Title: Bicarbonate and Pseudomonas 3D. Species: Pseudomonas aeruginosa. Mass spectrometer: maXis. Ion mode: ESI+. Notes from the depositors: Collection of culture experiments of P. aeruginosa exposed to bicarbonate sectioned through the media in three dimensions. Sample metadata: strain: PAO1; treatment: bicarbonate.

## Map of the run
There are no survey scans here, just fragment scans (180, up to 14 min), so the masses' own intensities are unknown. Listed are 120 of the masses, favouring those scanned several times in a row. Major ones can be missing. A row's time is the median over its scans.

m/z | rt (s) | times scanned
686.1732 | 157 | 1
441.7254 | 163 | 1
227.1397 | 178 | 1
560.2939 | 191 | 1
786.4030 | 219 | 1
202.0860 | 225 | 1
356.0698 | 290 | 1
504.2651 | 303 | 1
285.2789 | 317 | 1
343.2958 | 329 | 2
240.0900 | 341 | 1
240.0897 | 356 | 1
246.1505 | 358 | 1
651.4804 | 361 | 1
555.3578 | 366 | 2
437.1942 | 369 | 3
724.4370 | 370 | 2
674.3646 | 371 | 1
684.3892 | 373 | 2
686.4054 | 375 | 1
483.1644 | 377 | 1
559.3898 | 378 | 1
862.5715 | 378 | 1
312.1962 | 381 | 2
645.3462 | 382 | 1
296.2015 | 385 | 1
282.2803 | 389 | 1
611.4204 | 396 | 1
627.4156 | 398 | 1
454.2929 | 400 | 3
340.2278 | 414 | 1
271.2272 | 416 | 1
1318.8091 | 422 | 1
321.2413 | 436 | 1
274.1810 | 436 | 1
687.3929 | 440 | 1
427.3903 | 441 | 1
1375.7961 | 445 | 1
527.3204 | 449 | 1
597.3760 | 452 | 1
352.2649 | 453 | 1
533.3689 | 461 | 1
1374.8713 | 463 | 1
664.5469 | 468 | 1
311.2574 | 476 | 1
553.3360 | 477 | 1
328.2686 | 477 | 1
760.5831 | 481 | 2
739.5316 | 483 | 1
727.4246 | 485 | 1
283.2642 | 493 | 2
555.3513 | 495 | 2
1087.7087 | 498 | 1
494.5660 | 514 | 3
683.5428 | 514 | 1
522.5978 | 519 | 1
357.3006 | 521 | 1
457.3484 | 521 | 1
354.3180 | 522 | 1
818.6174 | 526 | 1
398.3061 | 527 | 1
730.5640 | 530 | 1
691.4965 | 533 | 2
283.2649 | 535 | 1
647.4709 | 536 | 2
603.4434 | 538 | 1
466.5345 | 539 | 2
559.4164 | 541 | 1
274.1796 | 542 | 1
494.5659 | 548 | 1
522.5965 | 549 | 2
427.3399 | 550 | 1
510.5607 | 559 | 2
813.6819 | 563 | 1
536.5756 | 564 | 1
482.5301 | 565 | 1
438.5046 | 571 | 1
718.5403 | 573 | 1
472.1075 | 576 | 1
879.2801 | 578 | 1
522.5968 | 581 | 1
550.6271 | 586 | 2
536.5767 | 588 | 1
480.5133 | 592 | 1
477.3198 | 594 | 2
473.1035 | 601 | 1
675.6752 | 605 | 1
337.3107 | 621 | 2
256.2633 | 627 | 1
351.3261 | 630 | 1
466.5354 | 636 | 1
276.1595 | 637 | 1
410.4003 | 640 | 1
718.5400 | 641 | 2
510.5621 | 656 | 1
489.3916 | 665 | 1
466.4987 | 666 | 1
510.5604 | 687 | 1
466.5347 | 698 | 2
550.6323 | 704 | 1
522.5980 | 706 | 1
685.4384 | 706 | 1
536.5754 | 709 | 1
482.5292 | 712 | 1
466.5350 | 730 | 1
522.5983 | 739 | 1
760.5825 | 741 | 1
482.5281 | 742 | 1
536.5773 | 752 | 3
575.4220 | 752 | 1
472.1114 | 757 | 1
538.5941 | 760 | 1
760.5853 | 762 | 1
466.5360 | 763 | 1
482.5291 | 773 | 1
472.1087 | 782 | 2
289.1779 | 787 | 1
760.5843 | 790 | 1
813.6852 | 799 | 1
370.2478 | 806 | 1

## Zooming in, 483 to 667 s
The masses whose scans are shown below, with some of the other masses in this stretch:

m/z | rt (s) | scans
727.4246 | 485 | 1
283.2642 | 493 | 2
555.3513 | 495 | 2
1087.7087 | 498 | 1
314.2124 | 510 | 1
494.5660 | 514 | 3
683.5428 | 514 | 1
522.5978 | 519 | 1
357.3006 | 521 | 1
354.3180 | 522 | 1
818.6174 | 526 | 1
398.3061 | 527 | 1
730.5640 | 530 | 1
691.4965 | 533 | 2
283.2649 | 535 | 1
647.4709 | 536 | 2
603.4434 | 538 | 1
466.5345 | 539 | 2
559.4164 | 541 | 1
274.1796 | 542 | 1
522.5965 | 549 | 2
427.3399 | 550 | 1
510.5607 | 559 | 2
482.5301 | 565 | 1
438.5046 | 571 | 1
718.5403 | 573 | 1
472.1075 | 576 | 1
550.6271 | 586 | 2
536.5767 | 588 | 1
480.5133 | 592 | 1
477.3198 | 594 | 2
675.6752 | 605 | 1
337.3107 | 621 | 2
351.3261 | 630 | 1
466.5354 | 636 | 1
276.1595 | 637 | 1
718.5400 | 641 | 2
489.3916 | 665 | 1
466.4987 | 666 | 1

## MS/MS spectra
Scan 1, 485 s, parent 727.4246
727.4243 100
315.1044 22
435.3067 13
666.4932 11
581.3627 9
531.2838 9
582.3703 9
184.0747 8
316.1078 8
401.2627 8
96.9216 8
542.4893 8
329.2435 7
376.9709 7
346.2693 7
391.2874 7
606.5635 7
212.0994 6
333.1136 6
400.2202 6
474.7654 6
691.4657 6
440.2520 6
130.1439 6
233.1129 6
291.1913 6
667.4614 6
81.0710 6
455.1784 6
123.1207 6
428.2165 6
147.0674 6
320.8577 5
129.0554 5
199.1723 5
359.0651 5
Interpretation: Losses from the precursor: C6H10O4 to 581.3627. Fragments with one fitting formula: 81.0710 C6H9+.

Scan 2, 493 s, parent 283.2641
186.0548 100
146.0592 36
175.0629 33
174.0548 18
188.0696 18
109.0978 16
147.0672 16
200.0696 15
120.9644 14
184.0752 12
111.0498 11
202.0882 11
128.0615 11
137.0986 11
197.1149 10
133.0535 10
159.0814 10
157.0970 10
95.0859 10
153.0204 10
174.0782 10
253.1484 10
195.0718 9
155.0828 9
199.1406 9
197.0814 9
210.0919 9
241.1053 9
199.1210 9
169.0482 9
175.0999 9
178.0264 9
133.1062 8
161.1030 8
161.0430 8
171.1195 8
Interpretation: Tentative composition C18H35O2+. This scan alone may not settle the call. Some main peaks are unassigned, so the spectrum may be mixed.

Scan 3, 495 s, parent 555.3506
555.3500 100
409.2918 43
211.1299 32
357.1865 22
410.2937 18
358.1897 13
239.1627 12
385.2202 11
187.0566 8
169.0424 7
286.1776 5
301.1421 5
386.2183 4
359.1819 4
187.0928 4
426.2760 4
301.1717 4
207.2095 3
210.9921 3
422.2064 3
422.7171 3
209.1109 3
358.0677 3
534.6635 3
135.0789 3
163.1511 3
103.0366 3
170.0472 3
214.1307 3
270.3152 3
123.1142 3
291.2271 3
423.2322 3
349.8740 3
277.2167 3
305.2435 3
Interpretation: Tentatively CCCCCCCCCC(CC(=O)O)OC(=O)CC(CCCCCCC)OC1OC(C)C(O)C(O)C1O or a related isomer (C28H52O9, [M+Na]+). Estimated probability 0.51. Likely class: Fatty Acyls.
Chance of each structure for C28H52O9 [M+Na]+:
- CCCCCCCCCC(CC(=O)O)OC(=O)CC(CCCCCCC)OC1OC(C)C(O)C(O)C1O, p=0.40
- CCCCCCCCCC(CC(=O)OC(CCCCCCC)CC(=O)O)OC1OC(C)C(O)C(O)C1O, p=0.15
- not listed, p=0.45
Annotated peaks:
- 555.3500: C28H52NaO9+ precursor
- 423.2322: C21H36NaO7+ loss of C7H16O2
- 409.2918: C22H42NaO5+ loss of C6H10O4
- 357.1865: C16H30NaO7+ loss of C12H22O2
- 305.2435: C18H34NaO2+
- 291.2271: C17H32NaO2+
- 277.2167: C18H29O2+
- 211.1299: C10H20NaO3+
- 187.0928: C7H16NaO4+
- 187.0566: C6H12NaO5+
- 135.0789: C7H12NaO+

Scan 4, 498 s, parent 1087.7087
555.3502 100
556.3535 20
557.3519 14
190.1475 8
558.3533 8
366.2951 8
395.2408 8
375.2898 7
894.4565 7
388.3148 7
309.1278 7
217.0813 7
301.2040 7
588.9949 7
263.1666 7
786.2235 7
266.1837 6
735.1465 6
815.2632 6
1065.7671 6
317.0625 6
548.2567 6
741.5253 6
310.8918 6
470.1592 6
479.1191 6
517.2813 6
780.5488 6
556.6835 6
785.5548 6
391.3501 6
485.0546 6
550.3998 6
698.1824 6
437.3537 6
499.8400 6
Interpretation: Appears at about the same time as scan 3, and the two masses fit one molecule, C28H52O9, as [M+Na]+ there and [2M+Na]+ here. So this ion is probably C56H104NaO18+.

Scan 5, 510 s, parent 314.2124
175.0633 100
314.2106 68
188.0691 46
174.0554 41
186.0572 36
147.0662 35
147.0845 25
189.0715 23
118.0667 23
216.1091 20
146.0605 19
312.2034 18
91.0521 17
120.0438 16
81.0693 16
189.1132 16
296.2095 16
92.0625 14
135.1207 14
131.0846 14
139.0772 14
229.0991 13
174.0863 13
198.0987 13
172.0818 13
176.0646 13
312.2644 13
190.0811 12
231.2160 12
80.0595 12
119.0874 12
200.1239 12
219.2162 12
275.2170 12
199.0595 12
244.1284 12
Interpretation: Composition C20H28NO2+; not identified further. Some main peaks are unassigned, so the spectrum may be mixed.

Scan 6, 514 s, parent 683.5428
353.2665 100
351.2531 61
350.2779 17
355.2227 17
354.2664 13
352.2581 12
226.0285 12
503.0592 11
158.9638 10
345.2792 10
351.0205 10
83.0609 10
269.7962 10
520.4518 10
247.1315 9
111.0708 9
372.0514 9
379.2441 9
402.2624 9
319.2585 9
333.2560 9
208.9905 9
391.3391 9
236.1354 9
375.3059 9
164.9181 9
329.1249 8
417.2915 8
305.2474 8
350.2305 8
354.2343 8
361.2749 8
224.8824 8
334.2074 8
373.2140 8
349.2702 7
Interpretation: Tentative composition C38H76NaO8+. This scan alone may not settle the call. Estimated probability 0.89.
Annotated peaks:
- 391.3391: C22H47O5+
- 375.3059: C28H39+
- 361.2749: C23H37O3+
- 351.2531: C21H35O4+
- 349.2702: C20H38NaO3+
- 345.2792: C23H37O2+
- 319.2585: C19H36NaO2+
- 305.2474: C20H33O2+

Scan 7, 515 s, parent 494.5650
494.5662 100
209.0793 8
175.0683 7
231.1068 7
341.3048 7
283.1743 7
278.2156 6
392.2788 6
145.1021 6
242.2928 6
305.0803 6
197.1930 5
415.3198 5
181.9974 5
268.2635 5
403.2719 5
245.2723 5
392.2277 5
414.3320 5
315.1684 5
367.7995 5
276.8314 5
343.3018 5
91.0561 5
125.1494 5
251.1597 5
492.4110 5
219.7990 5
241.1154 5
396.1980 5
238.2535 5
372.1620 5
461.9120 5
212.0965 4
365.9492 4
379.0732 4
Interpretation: Tentative composition C34H72N+. This scan alone may not settle the call.

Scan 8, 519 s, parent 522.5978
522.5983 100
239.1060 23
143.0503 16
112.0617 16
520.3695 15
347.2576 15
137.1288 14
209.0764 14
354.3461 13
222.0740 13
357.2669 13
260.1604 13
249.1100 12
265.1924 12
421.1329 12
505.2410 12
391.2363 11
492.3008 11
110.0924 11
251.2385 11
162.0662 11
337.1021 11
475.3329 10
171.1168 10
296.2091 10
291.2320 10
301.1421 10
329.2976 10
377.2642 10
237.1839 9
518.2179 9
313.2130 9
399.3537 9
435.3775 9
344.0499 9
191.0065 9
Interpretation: Tentative composition C36H76N+. Some main peaks are unassigned, so the spectrum may be mixed.

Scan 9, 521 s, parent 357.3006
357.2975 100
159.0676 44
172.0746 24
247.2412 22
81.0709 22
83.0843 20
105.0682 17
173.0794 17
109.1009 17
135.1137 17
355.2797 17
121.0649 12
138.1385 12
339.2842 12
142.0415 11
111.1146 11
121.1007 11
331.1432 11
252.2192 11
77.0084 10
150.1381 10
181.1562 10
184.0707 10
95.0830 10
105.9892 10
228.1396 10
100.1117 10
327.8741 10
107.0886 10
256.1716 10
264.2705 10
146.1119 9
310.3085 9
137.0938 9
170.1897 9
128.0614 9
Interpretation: Tentative composition C21H41O4+.

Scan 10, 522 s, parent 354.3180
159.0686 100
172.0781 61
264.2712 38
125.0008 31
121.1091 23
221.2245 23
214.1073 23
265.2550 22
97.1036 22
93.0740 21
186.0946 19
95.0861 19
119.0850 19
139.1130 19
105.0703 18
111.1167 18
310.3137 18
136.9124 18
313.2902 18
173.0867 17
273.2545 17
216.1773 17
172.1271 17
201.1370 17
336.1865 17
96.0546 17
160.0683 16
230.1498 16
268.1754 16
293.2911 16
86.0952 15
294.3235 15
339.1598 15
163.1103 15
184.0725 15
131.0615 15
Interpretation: Fragments with one fitting formula: 119.0850 C9H11+, 111.1167 C8H15+, 105.0703 C8H9+, 95.0861 C7H11+, 86.0952 C5H12N+.

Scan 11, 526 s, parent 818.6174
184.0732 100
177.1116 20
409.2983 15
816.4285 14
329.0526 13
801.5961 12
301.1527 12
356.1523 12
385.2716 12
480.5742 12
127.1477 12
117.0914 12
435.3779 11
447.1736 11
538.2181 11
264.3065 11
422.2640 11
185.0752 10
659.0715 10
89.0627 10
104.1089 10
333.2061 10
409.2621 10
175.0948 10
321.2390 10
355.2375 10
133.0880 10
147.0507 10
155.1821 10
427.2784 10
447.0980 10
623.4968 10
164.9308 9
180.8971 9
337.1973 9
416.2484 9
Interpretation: Fragments with one fitting formula: 127.1477 C9H19+, 117.0914 C6H13O2+.

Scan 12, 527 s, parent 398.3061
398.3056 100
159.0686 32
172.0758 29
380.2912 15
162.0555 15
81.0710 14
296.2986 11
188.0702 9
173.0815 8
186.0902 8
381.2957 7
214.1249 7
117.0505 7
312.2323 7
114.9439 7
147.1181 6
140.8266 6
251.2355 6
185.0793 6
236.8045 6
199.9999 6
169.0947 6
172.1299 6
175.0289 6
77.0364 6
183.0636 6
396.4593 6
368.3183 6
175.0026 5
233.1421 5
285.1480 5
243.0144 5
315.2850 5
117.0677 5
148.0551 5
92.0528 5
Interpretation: Tentative formulas, best first: C26H40NO2+, score 0.68. If C26H40NO2+: assigned ions: 380.2912 C26H38NO+, 312.2323 C21H30NO+, 251.2355 C17H31O+, 188.0702 C11H10NO2+, 186.0902 C12H12NO+, 172.0758 C11H10NO+, 162.0555 C9H8NO2+, 81.0710 C6H9+.

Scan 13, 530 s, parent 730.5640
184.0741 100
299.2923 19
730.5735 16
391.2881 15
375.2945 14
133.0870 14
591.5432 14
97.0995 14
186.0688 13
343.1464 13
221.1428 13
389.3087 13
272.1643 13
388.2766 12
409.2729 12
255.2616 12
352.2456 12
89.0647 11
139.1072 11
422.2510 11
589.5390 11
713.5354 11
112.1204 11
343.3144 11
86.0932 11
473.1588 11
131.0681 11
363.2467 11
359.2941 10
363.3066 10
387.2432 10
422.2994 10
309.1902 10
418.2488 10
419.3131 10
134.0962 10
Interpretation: Losses from the precursor: NH3 to 713.5354. Fragments with one fitting formula: 134.0962 C9H12N+.

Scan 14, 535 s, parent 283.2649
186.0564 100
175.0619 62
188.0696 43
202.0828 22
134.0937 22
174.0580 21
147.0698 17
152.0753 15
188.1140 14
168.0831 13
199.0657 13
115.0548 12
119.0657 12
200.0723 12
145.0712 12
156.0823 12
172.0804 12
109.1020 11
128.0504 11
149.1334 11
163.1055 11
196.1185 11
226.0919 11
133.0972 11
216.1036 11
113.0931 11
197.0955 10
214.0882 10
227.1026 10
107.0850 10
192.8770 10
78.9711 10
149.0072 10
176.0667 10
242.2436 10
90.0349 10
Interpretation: Tentative composition C18H35O2+. This scan alone may not settle the call. Some main peaks are unassigned, so the spectrum may be mixed.

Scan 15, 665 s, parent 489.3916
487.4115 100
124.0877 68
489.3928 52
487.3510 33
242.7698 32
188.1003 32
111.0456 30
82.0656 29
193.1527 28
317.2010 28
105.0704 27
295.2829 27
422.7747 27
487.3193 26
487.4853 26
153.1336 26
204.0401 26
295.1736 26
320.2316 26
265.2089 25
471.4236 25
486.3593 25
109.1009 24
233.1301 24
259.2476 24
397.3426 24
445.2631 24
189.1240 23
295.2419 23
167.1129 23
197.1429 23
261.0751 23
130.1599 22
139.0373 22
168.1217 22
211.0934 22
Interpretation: Fragments with one fitting formula: 130.1599 C8H20N+, 109.1009 C8H13+, 105.0704 C8H9+, 82.0656 C5H8N+.

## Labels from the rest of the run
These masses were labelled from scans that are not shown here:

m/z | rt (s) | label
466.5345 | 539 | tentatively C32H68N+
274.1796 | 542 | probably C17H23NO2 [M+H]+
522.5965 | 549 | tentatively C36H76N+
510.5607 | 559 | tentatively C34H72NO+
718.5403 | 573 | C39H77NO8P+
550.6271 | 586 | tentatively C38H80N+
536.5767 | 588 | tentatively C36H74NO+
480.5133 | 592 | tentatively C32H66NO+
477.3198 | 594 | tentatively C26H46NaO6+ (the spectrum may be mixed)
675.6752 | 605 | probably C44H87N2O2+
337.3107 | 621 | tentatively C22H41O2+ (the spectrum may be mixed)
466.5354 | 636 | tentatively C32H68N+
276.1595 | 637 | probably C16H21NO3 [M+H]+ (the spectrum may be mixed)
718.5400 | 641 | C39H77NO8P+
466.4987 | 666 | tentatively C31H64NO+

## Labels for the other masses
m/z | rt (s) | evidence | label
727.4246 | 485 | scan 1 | unlabelled
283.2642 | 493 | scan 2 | tentatively C18H35O2+ (the spectrum may be mixed)
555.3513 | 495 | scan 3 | tentatively CCCCCCCCCC(CC(=O)O)OC(=O)CC(CCCCCCC)OC1OC(C)C(O)C(O)C1O or an isomer, C28H52O9 [M+Na]+
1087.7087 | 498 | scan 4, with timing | probably [2M+Na]+ of the molecule that gives 555.3513 (C28H52O9)
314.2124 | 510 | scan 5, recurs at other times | probably C20H28NO2+ (the spectrum may be mixed) (perhaps background, or a peak's tail)
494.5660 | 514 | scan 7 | tentatively C34H72N+
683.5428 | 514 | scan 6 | tentatively C38H76NaO8+
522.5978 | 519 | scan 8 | tentatively C36H76N+ (the spectrum may be mixed)
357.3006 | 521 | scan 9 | tentatively C21H41O4+
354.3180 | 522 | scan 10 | unlabelled
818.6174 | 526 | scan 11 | unlabelled
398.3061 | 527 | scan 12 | unlabelled
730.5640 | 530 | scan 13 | unlabelled
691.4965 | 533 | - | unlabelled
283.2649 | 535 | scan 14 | tentatively C18H35O2+ (the spectrum may be mixed)
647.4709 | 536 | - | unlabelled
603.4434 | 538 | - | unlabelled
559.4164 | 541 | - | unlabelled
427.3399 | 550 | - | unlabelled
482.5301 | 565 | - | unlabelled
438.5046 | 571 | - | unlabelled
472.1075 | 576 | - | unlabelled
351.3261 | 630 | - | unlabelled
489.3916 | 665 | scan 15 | unlabelled

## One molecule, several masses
- At 495 s, 2 masses probably come from one molecule, tentatively CCCCCCCCCC(CC(=O)O)OC(=O)CC(CCCCCCC)OC1OC(C)C(O)C(O)C1O or an isomer (C28H52O9): 555.3513 [M+Na]+ and 1087.7087 [2M+Na]+.